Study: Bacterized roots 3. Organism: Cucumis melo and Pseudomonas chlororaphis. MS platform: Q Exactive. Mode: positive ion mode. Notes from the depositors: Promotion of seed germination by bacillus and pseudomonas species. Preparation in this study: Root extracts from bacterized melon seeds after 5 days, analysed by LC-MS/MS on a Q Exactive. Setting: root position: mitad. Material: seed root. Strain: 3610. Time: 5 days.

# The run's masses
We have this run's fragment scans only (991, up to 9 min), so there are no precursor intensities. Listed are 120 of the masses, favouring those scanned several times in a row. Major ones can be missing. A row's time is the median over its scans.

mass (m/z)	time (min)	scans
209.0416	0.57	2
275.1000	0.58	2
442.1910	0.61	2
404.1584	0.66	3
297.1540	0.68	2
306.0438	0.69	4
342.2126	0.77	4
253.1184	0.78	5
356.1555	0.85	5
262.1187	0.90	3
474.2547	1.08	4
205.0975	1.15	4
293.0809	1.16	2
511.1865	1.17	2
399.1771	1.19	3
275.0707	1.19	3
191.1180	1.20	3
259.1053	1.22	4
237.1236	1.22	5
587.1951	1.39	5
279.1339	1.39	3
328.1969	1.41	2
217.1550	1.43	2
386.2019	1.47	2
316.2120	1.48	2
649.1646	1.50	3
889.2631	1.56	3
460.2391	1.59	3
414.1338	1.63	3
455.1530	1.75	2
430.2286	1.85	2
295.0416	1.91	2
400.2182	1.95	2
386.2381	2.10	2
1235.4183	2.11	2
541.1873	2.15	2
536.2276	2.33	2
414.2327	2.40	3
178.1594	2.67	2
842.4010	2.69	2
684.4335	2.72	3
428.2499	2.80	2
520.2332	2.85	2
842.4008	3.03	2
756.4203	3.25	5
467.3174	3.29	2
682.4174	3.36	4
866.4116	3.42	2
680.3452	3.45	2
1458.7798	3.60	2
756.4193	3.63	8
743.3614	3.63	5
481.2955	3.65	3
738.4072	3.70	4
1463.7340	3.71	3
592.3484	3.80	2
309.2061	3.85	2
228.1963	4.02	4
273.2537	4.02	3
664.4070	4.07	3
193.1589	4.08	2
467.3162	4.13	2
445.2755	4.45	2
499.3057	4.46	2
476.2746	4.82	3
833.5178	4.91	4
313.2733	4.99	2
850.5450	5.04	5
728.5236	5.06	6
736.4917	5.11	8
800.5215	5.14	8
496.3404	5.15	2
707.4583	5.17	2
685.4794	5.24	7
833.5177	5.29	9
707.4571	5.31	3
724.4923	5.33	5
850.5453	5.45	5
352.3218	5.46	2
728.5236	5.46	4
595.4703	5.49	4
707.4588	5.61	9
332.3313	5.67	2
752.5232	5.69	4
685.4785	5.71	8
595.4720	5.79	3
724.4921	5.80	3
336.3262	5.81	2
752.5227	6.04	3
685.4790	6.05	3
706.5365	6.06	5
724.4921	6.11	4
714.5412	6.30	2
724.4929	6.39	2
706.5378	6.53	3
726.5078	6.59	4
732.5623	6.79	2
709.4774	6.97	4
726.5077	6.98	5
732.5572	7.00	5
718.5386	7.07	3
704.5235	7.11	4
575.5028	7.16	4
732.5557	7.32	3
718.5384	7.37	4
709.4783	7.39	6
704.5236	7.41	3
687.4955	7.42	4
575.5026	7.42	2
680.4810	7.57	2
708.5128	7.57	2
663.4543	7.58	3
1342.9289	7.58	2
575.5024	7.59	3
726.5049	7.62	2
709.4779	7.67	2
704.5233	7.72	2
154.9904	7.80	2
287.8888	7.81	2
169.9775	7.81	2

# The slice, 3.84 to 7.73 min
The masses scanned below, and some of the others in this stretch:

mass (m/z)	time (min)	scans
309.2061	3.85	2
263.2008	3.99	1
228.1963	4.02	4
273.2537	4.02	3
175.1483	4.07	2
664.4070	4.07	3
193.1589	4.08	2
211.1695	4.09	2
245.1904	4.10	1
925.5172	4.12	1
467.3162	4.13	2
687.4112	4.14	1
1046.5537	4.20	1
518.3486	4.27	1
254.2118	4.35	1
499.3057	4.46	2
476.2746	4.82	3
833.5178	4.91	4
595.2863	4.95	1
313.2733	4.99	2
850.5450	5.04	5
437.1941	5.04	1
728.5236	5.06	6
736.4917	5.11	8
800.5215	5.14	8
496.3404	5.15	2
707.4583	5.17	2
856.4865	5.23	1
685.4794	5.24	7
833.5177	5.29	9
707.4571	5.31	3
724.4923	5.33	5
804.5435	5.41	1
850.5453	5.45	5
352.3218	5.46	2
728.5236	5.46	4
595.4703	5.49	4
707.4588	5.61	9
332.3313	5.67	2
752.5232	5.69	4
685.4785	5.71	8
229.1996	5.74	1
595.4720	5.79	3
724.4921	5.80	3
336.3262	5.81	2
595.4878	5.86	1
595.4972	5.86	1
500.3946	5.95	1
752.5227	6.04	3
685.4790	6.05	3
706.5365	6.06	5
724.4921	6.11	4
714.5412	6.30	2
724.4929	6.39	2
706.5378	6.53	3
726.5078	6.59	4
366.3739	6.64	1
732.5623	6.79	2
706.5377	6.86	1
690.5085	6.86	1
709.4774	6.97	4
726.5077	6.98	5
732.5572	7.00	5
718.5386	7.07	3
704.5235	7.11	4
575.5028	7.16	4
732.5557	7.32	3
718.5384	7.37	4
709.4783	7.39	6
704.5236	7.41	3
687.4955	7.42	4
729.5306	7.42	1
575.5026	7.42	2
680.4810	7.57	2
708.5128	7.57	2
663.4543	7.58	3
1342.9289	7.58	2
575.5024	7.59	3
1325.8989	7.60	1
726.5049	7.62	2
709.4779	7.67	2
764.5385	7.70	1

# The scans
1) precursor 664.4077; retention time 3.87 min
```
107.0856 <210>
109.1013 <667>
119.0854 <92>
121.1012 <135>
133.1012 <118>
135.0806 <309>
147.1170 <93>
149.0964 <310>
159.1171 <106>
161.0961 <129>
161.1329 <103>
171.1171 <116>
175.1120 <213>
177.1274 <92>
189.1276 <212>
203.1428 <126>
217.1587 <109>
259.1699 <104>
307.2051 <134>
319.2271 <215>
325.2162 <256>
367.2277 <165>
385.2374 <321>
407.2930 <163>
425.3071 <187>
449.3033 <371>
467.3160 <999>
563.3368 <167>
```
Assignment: C36H58NO10+; most likely C36H54O10 as [M+NH4]+. No structure assigned. (p = 0.91). Likely class: Steroids and steroid derivatives.
Ranked candidates for C36H54O10 [M+NH4]+: CC(C)=CC1CC(C)(O)C2C(CC3(C)C4CC=C5C(CC(OC6OC(CO)C(O)C(O)C6O)C(=O)C5(C)C)C4(C)C(=O)CC23C)O1 (in silico) 12%; something else 88%
Fragment ions: 563.3368: C35H47O6+; 467.3160: C30H43O4+; 425.3071: C28H41O3+; 407.2930: C28H39O2+; 385.2374: C24H33O4+; 367.2277: C24H31O3+; 325.2162: C22H29O2+; 319.2271: C20H31O3+; 307.2051: C22H27O+; 259.1699: C17H23O2+; 217.1587: C15H21O+; 203.1428: C14H19O+; 189.1276: C13H17O+; 177.1274: C12H17O+; 175.1120: C12H15O+; 171.1171: C13H15+; 161.1329: C12H17+; 161.0961: C11H13O+; 159.1171: C12H15+; 149.0964: C10H13O+; 147.1170: C11H15+; 135.0806: C9H11O+; 133.1012: C10H13+; 121.1012: C9H13+; 119.0854: C9H11+; 109.1013: C8H13+; 107.0856: C8H11+

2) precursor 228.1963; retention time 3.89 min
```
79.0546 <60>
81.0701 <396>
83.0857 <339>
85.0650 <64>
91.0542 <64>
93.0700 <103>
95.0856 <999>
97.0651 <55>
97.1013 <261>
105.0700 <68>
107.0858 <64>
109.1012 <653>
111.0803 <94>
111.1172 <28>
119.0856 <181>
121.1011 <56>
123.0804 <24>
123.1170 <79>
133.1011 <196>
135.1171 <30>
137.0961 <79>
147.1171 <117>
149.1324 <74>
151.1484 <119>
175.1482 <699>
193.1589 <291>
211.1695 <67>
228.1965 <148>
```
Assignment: Composition C13H26NO2+; not identified further. (p = 1.00).
Fragment ions: 228.1965: C13H26NO2+ (precursor); 211.1695: C13H23O2+; 193.1589: C13H21O+; 175.1482: C13H19+; 151.1484: C11H19+; 149.1324: C11H17+; 147.1171: C11H15+; 133.1011: C10H13+; 123.1170: C9H15+; 121.1011: C9H13+; 119.0856: C9H11+; 111.0803: C7H11O+; 109.1012: C8H13+; 107.0858: C8H11+; 105.0700: C8H9+; 97.1013: C7H13+; 97.0651: C6H9O+; 95.0856: C7H11+; 93.0700: C7H9+; 91.0542: C7H7+; 85.0650: C5H9O+; 83.0857: C6H11+; 81.0701: C6H9+; 79.0546: C6H7+

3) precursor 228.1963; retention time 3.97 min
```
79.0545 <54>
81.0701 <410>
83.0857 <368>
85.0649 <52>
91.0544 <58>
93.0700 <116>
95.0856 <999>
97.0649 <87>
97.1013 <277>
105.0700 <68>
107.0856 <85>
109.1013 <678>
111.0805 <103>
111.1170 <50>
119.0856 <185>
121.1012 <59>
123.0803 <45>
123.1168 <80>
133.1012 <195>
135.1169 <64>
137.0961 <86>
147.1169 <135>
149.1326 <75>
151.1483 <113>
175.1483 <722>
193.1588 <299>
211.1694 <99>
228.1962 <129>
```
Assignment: Composition C13H26NO2+; not identified further. (p = 1.00).
Fragment ions: 228.1962: C13H26NO2+ (precursor); 211.1694: C13H23O2+; 193.1588: C13H21O+; 175.1483: C13H19+; 151.1483: C11H19+; 149.1326: C11H17+; 147.1169: C11H15+; 135.1169: C10H15+; 133.1012: C10H13+; 123.1168: C9H15+; 123.0803: C8H11O+; 121.1012: C9H13+; 119.0856: C9H11+; 111.1170: C8H15+; 111.0805: C7H11O+; 109.1013: C8H13+; 107.0856: C8H11+; 105.0700: C8H9+; 97.1013: C7H13+; 97.0649: C6H9O+; 95.0856: C7H11+; 93.0700: C7H9+; 91.0544: C7H7+; 85.0649: C5H9O+; 83.0857: C6H11+; 81.0701: C6H9+; 79.0545: C6H7+

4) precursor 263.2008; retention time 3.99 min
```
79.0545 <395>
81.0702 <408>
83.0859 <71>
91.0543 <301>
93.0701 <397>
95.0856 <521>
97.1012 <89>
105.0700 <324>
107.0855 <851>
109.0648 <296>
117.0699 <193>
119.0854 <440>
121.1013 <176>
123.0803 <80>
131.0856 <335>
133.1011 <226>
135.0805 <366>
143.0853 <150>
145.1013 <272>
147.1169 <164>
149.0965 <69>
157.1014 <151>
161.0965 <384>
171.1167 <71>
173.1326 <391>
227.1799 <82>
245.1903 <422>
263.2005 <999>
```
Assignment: Composition C17H27O2+; not identified further. (p = 1.00).
Fragment ions: 263.2005: C17H27O2+ (precursor); 245.1903: C17H25O+; 227.1799: C17H23+; 173.1326: C13H17+; 161.0965: C11H13O+; 149.0965: C10H13O+; 147.1169: C11H15+; 145.1013: C11H13+; 143.0853: C11H11+; 135.0805: C9H11O+; 133.1011: C10H13+; 131.0856: C10H11+; 123.0803: C8H11O+; 121.1013: C9H13+; 119.0854: C9H11+; 117.0699: C9H9+; 109.0648: C7H9O+; 107.0855: C8H11+; 105.0700: C8H9+; 97.1012: C7H13+; 95.0856: C7H11+; 93.0701: C7H9+; 91.0543: C7H7+; 83.0859: C6H11+; 81.0702: C6H9+; 79.0545: C6H7+

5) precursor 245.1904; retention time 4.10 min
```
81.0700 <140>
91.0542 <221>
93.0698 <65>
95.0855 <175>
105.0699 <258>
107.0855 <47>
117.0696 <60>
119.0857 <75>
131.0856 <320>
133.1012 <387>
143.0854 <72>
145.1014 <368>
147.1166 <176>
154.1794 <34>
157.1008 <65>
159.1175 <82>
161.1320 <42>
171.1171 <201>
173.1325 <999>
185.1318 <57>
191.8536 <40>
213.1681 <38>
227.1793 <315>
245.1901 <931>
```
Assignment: Composition C17H25O+; not identified further. (p = 0.93).
Fragment ions: 245.1901: C17H25O+ (precursor); 227.1793: C17H23+; 185.1318: C14H17+; 173.1325: C13H17+; 171.1171: C13H15+; 161.1320: C12H17+; 159.1175: C12H15+; 157.1008: C12H13+; 147.1166: C11H15+; 145.1014: C11H13+; 143.0854: C11H11+; 133.1012: C10H13+; 131.0856: C10H11+; 119.0857: C9H11+; 117.0696: C9H9+; 107.0855: C8H11+; 105.0699: C8H9+; 95.0855: C7H11+; 93.0698: C7H9+; 91.0542: C7H7+; 81.0700: C6H9+

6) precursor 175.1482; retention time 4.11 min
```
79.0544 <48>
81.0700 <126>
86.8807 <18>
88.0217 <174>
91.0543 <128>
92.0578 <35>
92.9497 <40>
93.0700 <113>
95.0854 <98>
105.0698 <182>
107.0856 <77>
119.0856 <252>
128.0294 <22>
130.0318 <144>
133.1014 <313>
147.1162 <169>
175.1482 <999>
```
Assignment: Composition C13H19+; not identified further. (p = 1.00).
Fragment ions: 175.1482: C13H19+ (precursor); 147.1162: C11H15+; 133.1014: C10H13+; 119.0856: C9H11+; 107.0856: C8H11+; 105.0698: C8H9+; 95.0854: C7H11+; 93.0700: C7H9+; 91.0543: C7H7+; 81.0700: C6H9+; 79.0544: C6H7+

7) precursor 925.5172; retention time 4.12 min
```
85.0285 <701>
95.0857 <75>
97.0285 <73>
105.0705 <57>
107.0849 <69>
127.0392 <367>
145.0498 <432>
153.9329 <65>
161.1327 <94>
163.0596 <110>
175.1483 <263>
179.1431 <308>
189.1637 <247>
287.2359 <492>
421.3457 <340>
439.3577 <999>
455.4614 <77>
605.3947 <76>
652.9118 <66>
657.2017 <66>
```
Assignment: Tentative composition C48H77O17+. (p = 0.87).
Fragment ions: 657.2017: C29H37O17+; 455.4614: C33H59+; 439.3577: C30H47O2+; 421.3457: C30H45O+; 287.2359: C20H31O+; 189.1637: C14H21+; 179.1431: C12H19O+; 175.1483: C13H19+; 163.0596: C6H11O5+; 161.1327: C12H17+; 145.0498: C6H9O4+; 127.0392: C6H7O3+; 107.0849: C8H11+; 105.0705: C8H9+; 97.0285: C5H5O2+; 95.0857: C7H11+; 85.0285: C4H5O2+

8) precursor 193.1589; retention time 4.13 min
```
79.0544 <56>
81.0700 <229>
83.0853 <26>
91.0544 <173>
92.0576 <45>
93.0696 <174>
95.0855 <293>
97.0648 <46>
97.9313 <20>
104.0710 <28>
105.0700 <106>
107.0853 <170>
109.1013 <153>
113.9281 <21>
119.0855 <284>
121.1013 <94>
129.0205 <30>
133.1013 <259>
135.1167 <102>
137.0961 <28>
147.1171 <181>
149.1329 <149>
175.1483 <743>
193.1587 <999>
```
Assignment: Composition C13H21O+; not identified further. May be an in-source fragment. (p = 1.00).
Fragment ions: 193.1587: C13H21O+ (precursor); 175.1483: C13H19+; 149.1329: C11H17+; 147.1171: C11H15+; 135.1167: C10H15+; 133.1013: C10H13+; 121.1013: C9H13+; 119.0855: C9H11+; 109.1013: C8H13+; 107.0853: C8H11+; 105.0700: C8H9+; 97.0648: C6H9O+; 95.0855: C7H11+; 93.0696: C7H9+; 91.0544: C7H7+; 81.0700: C6H9+; 79.0544: C6H7+

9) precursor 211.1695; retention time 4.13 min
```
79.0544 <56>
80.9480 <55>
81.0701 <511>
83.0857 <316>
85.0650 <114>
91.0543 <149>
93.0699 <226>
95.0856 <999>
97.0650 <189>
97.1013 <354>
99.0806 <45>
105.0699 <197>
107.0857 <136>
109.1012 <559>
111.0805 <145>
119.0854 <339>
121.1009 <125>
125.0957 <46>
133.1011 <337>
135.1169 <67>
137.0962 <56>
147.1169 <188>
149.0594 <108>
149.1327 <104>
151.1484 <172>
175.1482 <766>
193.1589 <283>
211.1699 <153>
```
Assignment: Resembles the [M+H-H2O]+ spectrum of 3-hydroxylauric acid (CCCCCCCCCC(O)CC(=O)O, m/z 199.1693); the precursor differs by +C. Ion formula C13H23O2+. The link is tentative.
Fragment ions: 211.1699: C13H23O2+ (precursor); 193.1589: C13H21O+; 175.1482: C13H19+; 151.1484: C11H19+; 149.1327: C11H17+; 147.1169: C11H15+; 137.0962: C9H13O+; 135.1169: C10H15+; 133.1011: C10H13+; 125.0957: C8H13O+; 121.1009: C9H13+; 111.0805: C7H11O+; 109.1012: C8H13+; 107.0857: C8H11+; 105.0699: C8H9+; 99.0806: C6H11O+; 97.1013: C7H13+; 97.0650: C6H9O+; 95.0856: C7H11+; 93.0699: C7H9+; 91.0543: C7H7+; 85.0650: C5H9O+; 83.0857: C6H11+; 81.0701: C6H9+; 79.0544: C6H7+

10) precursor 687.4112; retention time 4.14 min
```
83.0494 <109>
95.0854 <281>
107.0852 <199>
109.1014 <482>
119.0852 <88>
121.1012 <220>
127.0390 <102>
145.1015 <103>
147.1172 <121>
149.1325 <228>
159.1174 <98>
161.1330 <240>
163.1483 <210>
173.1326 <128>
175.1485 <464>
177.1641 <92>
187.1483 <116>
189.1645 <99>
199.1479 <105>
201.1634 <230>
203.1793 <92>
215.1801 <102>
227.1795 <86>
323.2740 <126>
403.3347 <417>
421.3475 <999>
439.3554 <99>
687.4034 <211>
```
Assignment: Composition C39H59O10+; not identified further. (p = 0.94).
Fragment ions: 687.4034: C39H59O10+ (precursor); 439.3554: C30H47O2+; 421.3475: C30H45O+; 403.3347: C30H43+; 323.2740: C24H35+; 227.1795: C17H23+; 215.1801: C16H23+; 203.1793: C15H23+; 201.1634: C15H21+; 199.1479: C15H19+; 189.1645: C14H21+; 187.1483: C14H19+; 177.1641: C13H21+; 175.1485: C13H19+; 173.1326: C13H17+; 163.1483: C12H19+; 161.1330: C12H17+; 159.1174: C12H15+; 149.1325: C11H17+; 147.1172: C11H15+; 145.1015: C11H13+; 127.0390: C6H7O3+; 121.1012: C9H13+; 119.0852: C9H11+; 109.1014: C8H13+; 107.0852: C8H11+; 95.0854: C7H11+; 83.0494: C5H7O+

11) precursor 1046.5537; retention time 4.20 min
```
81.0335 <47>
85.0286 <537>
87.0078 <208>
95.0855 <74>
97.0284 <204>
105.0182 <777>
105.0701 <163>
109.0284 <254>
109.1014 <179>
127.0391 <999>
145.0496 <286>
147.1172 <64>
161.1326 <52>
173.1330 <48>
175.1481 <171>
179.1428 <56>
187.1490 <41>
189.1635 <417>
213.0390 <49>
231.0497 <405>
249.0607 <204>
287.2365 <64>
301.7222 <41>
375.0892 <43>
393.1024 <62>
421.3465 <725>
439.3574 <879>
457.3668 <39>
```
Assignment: C51H84NO21+; most likely C51H80O21 as [M+NH4]+. No structure assigned. (p = 0.99).
Fragment ions: 439.3574: C30H47O2+; 421.3465: C30H45O+; 393.1024: C15H21O12+; 287.2365: C20H31O+; 249.0607: C9H13O8+; 231.0497: C9H11O7+; 213.0390: C9H9O6+; 189.1635: C14H21+; 187.1490: C14H19+; 179.1428: C12H19O+; 175.1481: C13H19+; 173.1330: C13H17+; 161.1326: C12H17+; 147.1172: C11H15+; 145.0496: C6H9O4+; 127.0391: C6H7O3+; 109.1014: C8H13+; 109.0284: C6H5O2+; 105.0701: C8H9+; 105.0182: C3H5O4+; 97.0284: C5H5O2+; 95.0855: C7H11+; 87.0078: C3H3O3+; 85.0286: C4H5O2+; 81.0335: C5H5O+

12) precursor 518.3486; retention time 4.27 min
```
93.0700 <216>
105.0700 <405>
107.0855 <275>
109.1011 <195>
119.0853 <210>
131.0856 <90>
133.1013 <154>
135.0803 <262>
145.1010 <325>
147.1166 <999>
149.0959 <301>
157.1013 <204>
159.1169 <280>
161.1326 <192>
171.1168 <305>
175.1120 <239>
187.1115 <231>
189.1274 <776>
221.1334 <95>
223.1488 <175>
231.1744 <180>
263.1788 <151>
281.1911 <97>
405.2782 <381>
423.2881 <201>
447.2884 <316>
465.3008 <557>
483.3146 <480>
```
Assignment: C30H48NO6+; most likely C30H44O6 as [M+NH4]+. No structure assigned. (p = 0.98).
Ranked candidates for C30H44O6 [M+NH4]+: CC(C)C=CC(=O)C(C)(O)C1C(O)CC2(C)C3CC=C4C(CC(O)C(=O)C4(C)C)C3(C)C(=O)CC12C 26%; something else 74%
Fragment ions: 465.3008: C30H41O4+; 447.2884: C30H39O3+; 423.2881: C28H39O3+; 405.2782: C28H37O2+; 281.1911: C20H25O+; 263.1788: C20H23+; 231.1744: C16H23O+; 223.1488: C17H19+; 221.1334: C17H17+; 189.1274: C13H17O+; 187.1115: C13H15O+; 175.1120: C12H15O+; 171.1168: C13H15+; 161.1326: C12H17+; 159.1169: C12H15+; 157.1013: C12H13+; 149.0959: C10H13O+; 147.1166: C11H15+; 145.1010: C11H13+; 135.0803: C9H11O+; 133.1013: C10H13+; 131.0856: C10H11+; 119.0853: C9H11+; 109.1011: C8H13+; 107.0855: C8H11+; 105.0700: C8H9+; 93.0700: C7H9+

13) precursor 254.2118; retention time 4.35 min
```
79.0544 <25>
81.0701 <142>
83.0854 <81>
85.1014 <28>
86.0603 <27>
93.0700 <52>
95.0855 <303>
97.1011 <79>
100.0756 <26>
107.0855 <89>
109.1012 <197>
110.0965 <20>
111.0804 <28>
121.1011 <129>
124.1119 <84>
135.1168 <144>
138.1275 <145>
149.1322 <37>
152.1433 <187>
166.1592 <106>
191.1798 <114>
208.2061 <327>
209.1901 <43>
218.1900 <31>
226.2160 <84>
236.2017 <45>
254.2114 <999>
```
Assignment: Composition C15H28NO2+; not identified further. (p = 0.99).
Fragment ions: 254.2114: C15H28NO2+ (precursor); 236.2017: C15H26NO+; 226.2160: C14H28NO+; 218.1900: C15H24N+; 209.1901: C14H25O+; 208.2061: C14H26N+; 191.1798: C14H23+; 166.1592: C11H20N+; 152.1433: C10H18N+; 149.1322: C11H17+; 138.1275: C9H16N+; 135.1168: C10H15+; 124.1119: C8H14N+; 121.1011: C9H13+; 111.0804: C7H11O+; 110.0965: C7H12N+; 109.1012: C8H13+; 107.0855: C8H11+; 100.0756: C5H10NO+; 97.1011: C7H13+; 95.0855: C7H11+; 93.0700: C7H9+; 86.0603: C4H8NO+; 85.1014: C6H13+; 83.0854: C6H11+; 81.0701: C6H9+; 79.0544: C6H7+

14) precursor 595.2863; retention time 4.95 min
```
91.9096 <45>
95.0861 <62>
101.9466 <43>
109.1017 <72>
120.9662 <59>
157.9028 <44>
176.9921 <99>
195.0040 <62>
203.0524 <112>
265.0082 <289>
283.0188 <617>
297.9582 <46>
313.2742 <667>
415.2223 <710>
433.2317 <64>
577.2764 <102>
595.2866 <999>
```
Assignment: Likely the lipid LPI 16:0 (C25H49O12P, [M+Na]+). (p = 0.83).
Fragment ions: 595.2866: C25H49NaO12P+ (precursor); 577.2764: C25H47NaO11P+; 433.2317: C19H39NaO7P+; 415.2223: C19H37NaO6P+; 313.2742: C19H37O3+; 283.0188: C6H13NaO9P+; 265.0082: C6H11NaO8P+; 203.0524: C6H12NaO6+; 176.9921: C3H7NaO5P+; 109.1017: C8H13+; 95.0861: C7H11+

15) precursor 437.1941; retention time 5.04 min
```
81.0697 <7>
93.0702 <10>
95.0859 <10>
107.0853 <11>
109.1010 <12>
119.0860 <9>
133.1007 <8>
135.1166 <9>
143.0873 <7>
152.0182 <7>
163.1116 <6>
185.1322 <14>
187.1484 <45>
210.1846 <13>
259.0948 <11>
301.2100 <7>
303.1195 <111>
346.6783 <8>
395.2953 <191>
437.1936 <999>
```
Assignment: Tentative composition C24H30NaO6+.

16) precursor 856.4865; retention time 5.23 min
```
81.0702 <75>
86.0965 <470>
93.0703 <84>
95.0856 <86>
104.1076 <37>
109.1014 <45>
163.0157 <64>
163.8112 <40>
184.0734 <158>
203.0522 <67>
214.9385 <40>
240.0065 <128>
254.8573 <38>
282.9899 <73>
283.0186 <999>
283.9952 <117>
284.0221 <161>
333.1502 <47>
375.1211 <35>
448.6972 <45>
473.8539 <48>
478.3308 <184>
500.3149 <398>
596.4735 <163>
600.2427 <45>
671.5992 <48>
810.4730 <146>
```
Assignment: Low-mass fragments fit 95.0856 C7H11+, 93.0703 C7H9+, 86.0965 C5H12N+, 81.0702 C6H9+.

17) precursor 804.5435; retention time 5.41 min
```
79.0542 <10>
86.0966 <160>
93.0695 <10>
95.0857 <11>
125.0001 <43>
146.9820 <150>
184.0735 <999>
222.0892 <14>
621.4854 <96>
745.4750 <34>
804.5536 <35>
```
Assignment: Tentative composition C44H78NNaO8P+. What was isolated is the M+2 isotope of that ion. (p = 0.66)

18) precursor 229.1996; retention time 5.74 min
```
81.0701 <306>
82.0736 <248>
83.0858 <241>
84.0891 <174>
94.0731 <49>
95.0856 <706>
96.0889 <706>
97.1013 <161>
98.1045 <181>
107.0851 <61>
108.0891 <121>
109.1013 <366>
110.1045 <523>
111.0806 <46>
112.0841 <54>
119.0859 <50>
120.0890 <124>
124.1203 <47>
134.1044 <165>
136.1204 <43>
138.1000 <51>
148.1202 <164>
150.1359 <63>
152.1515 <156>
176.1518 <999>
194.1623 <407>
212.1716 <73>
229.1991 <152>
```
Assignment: Composition C13H26NO2+; not identified further. What was isolated is the M+1 isotope of that ion.

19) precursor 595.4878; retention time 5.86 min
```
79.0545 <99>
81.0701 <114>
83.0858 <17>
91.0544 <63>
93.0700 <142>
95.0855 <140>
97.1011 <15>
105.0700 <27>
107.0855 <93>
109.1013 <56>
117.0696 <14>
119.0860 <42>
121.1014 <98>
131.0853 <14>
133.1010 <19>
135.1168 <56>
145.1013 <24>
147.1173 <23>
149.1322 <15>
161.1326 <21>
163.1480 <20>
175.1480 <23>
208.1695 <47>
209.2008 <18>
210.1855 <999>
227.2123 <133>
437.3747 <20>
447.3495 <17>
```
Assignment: Candidate ion formulas, none certain: C35H67N2O3S+, score 0.75. The first would be C35H66N2O3S as [M+H]+. Under C35H67N2O3S+: assigned ions: 227.2123 C13H27N2O+, 210.1855 C13H24NO+, 208.1695 C13H22NO+, 135.1168 C10H15+, 121.1014 C9H13+, 119.0860 C9H11+, 109.1013 C8H13+, 107.0855 C8H11+, 95.0855 C7H11+, 93.0700 C7H9+, 91.0544 C7H7+, 81.0701 C6H9+, 79.0545 C6H7+.

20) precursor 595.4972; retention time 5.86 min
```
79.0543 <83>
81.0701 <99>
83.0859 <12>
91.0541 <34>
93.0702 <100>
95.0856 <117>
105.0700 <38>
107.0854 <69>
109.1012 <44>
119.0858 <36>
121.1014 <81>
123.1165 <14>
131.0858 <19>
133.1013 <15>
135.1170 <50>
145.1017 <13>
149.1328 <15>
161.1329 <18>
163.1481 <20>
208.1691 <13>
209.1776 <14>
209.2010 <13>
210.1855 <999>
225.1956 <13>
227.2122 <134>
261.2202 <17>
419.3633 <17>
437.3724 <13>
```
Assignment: Low-mass fragments fit 135.1170 C10H15+, 121.1014 C9H13+, 107.0854 C8H11+, 95.0856 C7H11+, 93.0702 C7H9+, 81.0701 C6H9+, 79.0543 C6H7+.

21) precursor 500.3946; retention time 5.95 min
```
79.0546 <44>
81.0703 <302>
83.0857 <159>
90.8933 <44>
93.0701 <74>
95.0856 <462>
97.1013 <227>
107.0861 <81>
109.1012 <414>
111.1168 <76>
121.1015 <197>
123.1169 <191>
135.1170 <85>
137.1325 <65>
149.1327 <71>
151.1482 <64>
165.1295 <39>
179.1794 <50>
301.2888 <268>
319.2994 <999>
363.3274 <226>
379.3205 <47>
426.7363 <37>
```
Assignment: C28H54NO6+; most likely C28H50O6 as [M+NH4]+. No structure assigned. (p = 0.72).
Fragment ions: 379.3205: C24H43O3+; 363.3274: C24H43O2+; 319.2994: C22H39O+; 179.1794: C13H23+; 151.1482: C11H19+; 149.1327: C11H17+; 137.1325: C10H17+; 135.1170: C10H15+; 123.1169: C9H15+; 121.1015: C9H13+; 111.1168: C8H15+; 109.1012: C8H13+; 107.0861: C8H11+; 97.1013: C7H13+; 95.0856: C7H11+; 93.0701: C7H9+; 83.0857: C6H11+; 81.0703: C6H9+; 79.0546: C6H7+

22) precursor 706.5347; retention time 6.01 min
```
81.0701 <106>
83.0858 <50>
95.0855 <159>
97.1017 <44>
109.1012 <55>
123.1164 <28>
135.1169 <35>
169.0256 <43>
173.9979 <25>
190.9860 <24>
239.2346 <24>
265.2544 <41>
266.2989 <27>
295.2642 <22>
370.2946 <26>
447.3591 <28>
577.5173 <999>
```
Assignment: C38H77NO8P+; most likely C38H73O8P as [M+NH4]+. No structure assigned. (p = 0.75).
Fragment ions: 577.5173: C37H69O4+; 169.0256: C4H10O5P+; 109.1012: C8H13+; 97.1017: C7H13+; 95.0855: C7H11+; 83.0858: C6H11+; 81.0701: C6H9+

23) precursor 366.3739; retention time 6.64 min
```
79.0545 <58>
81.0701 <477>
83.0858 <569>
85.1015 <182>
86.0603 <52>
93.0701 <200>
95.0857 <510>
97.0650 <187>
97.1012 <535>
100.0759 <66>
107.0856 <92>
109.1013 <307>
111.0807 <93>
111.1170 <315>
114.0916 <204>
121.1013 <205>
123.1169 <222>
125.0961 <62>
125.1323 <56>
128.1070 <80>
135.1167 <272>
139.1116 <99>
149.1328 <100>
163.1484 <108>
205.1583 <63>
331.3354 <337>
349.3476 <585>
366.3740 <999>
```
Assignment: C24H48NO+; most likely C24H47NO as [M+H]+. No structure assigned. (p = 0.92).
Fragment ions: 366.3740: C24H48NO+ (precursor); 349.3476: C24H45O+; 331.3354: C24H43+; 163.1484: C12H19+; 149.1328: C11H17+; 139.1116: C9H15O+; 135.1167: C10H15+; 128.1070: C7H14NO+; 125.1323: C9H17+; 125.0961: C8H13O+; 123.1169: C9H15+; 121.1013: C9H13+; 114.0916: C6H12NO+; 111.1170: C8H15+; 111.0807: C7H11O+; 109.1013: C8H13+; 107.0856: C8H11+; 100.0759: C5H10NO+; 97.1012: C7H13+; 97.0650: C6H9O+; 95.0857: C7H11+; 93.0701: C7H9+; 86.0603: C4H8NO+; 85.1015: C6H13+; 83.0858: C6H11+; 81.0701: C6H9+; 79.0545: C6H7+

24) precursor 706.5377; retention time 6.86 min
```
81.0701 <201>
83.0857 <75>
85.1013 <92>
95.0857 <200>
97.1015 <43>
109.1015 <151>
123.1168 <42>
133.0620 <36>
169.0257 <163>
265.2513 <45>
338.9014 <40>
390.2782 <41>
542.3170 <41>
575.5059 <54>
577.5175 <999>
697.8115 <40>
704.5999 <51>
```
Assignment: C38H77NO8P+; most likely C38H73O8P as [M+NH4]+. No structure assigned. (p = 0.75).
Fragment ions: 577.5175: C37H69O4+; 575.5059: C37H67O4+; 390.2782: C20H41NO4P+; 169.0257: C4H10O5P+; 123.1168: C9H15+; 109.1015: C8H13+; 97.1015: C7H13+; 95.0857: C7H11+; 85.1013: C6H13+; 83.0857: C6H11+; 81.0701: C6H9+

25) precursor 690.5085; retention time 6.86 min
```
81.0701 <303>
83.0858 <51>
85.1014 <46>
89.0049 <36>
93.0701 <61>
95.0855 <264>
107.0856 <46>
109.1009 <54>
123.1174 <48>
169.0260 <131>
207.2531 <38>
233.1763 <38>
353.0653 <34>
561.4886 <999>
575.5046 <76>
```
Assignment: C37H73NO8P+; most likely C37H69O8P as [M+NH4]+. No structure assigned. (p = 0.90).
Fragment ions: 561.4886: C36H65O4+; 169.0260: C4H10O5P+; 123.1174: C9H15+; 109.1009: C8H13+; 107.0856: C8H11+; 95.0855: C7H11+; 93.0701: C7H9+; 85.1014: C6H13+; 83.0858: C6H11+; 81.0701: C6H9+

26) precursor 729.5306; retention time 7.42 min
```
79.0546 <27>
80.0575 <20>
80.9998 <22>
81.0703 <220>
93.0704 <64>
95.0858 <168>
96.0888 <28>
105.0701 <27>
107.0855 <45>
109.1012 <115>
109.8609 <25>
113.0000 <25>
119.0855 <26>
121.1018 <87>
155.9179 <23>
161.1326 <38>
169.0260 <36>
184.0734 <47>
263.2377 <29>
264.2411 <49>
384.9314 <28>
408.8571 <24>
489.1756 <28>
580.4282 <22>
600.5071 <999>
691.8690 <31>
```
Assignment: Low-mass fragments fit 121.1018 C9H13+, 109.1012 C8H13+, 95.0858 C7H11+, 93.0704 C7H9+, 81.0703 C6H9+.

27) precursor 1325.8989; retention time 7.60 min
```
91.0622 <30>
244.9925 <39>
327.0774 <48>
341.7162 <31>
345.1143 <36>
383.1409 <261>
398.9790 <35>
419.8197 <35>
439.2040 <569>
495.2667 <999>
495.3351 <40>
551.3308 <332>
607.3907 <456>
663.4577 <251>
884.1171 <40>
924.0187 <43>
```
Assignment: [2M+H]+ of C42H63O4P; best candidate, uncertain: Tris(2,4-di-tert-butylphenyl)phosphate, CC(C)(C)c1ccc(OP(=O)(Oc2ccc(C(C)(C)C)cc2C(C)(C)C)Oc2ccc(C(C)(C)C)cc2C(C)(C)C)c(C(C)(C)C)c1. Another ion of the same compound would help confirm this. (p = 0.63).
Fragment ions: 383.1409: C22H24O4P+

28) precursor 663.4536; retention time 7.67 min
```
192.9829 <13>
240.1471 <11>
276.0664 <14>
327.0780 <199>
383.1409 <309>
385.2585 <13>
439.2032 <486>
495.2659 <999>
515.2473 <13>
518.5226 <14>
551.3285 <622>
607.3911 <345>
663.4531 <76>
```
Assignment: Appears at about the same time as scan 27, and the two masses fit one molecule, C42H63O4P, as [2M+H]+ there and [M+H]+ here. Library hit: Tris(2,4-di-tert-butylphenyl)phosphate; C42H63O4P; [M+H]+; CC(C)(C)c1ccc(OP(=O)(Oc2ccc(C(C)(C)C)cc2C(C)(C)C)Oc2ccc(C(C)(C)C)cc2C(C)(C)C)c(C(C)(C)C)c1.
Fragment ions: 663.4531: C42H64O4P+ (precursor); 607.3911: C38H56O4P+; 551.3285: C34H48O4P+; 495.2659: C30H40O4P+; 439.2032: C26H32O4P+; 383.1409: C22H24O4P+

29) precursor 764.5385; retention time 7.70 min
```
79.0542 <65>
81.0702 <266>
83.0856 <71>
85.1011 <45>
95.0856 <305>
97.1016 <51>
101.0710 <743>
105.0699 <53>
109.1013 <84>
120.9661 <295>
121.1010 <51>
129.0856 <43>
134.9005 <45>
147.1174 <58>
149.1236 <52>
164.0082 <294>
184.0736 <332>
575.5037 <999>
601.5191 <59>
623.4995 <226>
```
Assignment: Low-mass fragments fit 147.1174 C11H15+, 121.1010 C9H13+, 109.1013 C8H13+, 105.0699 C8H9+, 101.0710 C4H9N2O+, 97.1016 C7H13+, 95.0856 C7H11+, 83.0856 C6H11+, 81.0702 C6H9+, 79.0542 C6H7+.

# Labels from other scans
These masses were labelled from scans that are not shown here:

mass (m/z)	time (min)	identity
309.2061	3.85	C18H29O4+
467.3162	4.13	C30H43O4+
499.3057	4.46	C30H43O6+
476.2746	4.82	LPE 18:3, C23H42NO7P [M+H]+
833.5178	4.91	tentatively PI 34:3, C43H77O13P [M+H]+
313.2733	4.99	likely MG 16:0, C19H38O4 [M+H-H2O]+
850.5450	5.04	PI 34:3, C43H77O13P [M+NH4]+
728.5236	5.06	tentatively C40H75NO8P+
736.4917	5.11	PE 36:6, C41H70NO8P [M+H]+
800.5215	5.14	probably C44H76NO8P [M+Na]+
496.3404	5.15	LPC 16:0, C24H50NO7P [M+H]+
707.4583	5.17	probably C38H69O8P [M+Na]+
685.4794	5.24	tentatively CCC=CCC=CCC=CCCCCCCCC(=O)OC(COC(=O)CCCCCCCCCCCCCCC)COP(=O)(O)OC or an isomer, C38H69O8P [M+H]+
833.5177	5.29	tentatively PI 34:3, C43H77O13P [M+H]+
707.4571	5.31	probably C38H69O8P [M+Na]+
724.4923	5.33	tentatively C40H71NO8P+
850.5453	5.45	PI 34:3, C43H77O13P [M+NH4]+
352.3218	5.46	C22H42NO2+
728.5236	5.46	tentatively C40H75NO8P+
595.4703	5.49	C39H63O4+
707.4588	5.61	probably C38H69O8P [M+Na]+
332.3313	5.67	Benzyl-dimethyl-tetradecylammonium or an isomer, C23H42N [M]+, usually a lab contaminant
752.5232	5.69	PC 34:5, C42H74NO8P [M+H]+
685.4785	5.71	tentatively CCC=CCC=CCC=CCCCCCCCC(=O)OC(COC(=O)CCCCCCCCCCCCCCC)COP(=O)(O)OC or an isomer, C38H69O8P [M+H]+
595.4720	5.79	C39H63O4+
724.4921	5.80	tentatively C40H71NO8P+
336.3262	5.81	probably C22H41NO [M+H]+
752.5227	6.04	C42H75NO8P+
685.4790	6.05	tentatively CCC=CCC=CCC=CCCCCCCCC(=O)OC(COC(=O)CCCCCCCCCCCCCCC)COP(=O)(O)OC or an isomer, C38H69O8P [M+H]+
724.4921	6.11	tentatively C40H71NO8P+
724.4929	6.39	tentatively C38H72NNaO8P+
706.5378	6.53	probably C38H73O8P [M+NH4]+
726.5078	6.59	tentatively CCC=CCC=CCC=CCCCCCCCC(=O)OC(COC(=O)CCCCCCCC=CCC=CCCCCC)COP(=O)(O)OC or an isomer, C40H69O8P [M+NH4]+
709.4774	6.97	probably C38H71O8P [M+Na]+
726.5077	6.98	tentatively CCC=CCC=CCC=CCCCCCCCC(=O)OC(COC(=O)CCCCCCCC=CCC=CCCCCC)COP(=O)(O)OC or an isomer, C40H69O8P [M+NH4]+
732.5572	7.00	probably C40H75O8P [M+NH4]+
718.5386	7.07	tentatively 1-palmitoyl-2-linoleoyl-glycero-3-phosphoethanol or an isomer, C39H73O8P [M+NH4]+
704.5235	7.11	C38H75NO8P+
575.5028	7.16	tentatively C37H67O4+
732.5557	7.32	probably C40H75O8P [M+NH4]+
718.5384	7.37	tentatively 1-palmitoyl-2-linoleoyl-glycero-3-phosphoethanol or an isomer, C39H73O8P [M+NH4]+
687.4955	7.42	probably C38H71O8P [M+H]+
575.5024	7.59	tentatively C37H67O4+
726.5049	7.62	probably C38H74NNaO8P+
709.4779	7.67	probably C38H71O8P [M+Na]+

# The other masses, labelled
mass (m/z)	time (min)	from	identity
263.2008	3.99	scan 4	C17H27O2+
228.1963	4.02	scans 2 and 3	C13H26NO2+
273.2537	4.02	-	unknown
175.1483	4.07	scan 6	C13H19+
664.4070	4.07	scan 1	probably C36H54O10 [M+NH4]+
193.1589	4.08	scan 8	C13H21O+
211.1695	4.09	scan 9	C13H23O2+
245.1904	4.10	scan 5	C17H25O+
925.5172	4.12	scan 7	tentatively C48H77O17+
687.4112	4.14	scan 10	C39H59O10+
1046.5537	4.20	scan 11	probably C51H80O21 [M+NH4]+
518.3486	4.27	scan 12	probably C30H44O6 [M+NH4]+
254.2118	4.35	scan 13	C15H28NO2+
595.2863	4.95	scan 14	likely LPI 16:0, C25H49O12P [M+Na]+
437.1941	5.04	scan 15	tentatively C24H30NaO6+
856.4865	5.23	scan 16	unknown
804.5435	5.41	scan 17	perhaps an isotope peak of C44H78NNaO8P+
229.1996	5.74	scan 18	perhaps an isotope peak of C13H26NO2+
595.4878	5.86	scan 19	unknown
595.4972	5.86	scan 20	unknown
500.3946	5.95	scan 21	probably C28H50O6 [M+NH4]+
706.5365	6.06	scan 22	probably C38H73O8P [M+NH4]+
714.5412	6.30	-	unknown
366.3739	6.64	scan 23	probably C24H47NO [M+H]+
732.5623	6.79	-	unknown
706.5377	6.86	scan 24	probably C38H73O8P [M+NH4]+
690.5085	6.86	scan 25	probably C37H69O8P [M+NH4]+
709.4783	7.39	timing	probably [M+Na]+ of the molecule that gives 687.4955 (C38H71O8P)
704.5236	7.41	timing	probably [M+NH4]+ of the molecule that gives 687.4955 (C38H71O8P)
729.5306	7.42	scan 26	unknown
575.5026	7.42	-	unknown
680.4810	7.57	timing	probably [M+NH4]+ of the molecule that gives 663.4543 (putatively Tris(2,4-di-tert-butylphenyl)phosphate), usually a lab contaminant
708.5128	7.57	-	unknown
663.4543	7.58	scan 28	putatively Tris(2,4-di-tert-butylphenyl)phosphate, C42H63O4P [M+H]+, usually a lab contaminant
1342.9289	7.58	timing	probably [2M+NH4]+ of the molecule that gives 663.4543 (putatively Tris(2,4-di-tert-butylphenyl)phosphate), usually a lab contaminant
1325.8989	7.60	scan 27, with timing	probably [2M+H]+ of the molecule that gives 663.4543 (putatively Tris(2,4-di-tert-butylphenyl)phosphate), usually a lab contaminant
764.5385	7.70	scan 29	unknown

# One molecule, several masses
- At 7.42 min, 3 masses probably come from one molecule, C38H71O8P: 687.4955 [M+H]+, 709.4783 [M+Na]+ and 704.5236 [M+NH4]+.
- At 7.58 min, 4 masses probably come from one molecule, putatively Tris(2,4-di-tert-butylphenyl)phosphate (C42H63O4P), usually a lab contaminant: 663.4543 [M+H]+, 680.4810 [M+NH4]+, 1325.8989 [2M+H]+ and 1342.9289 [2M+NH4]+.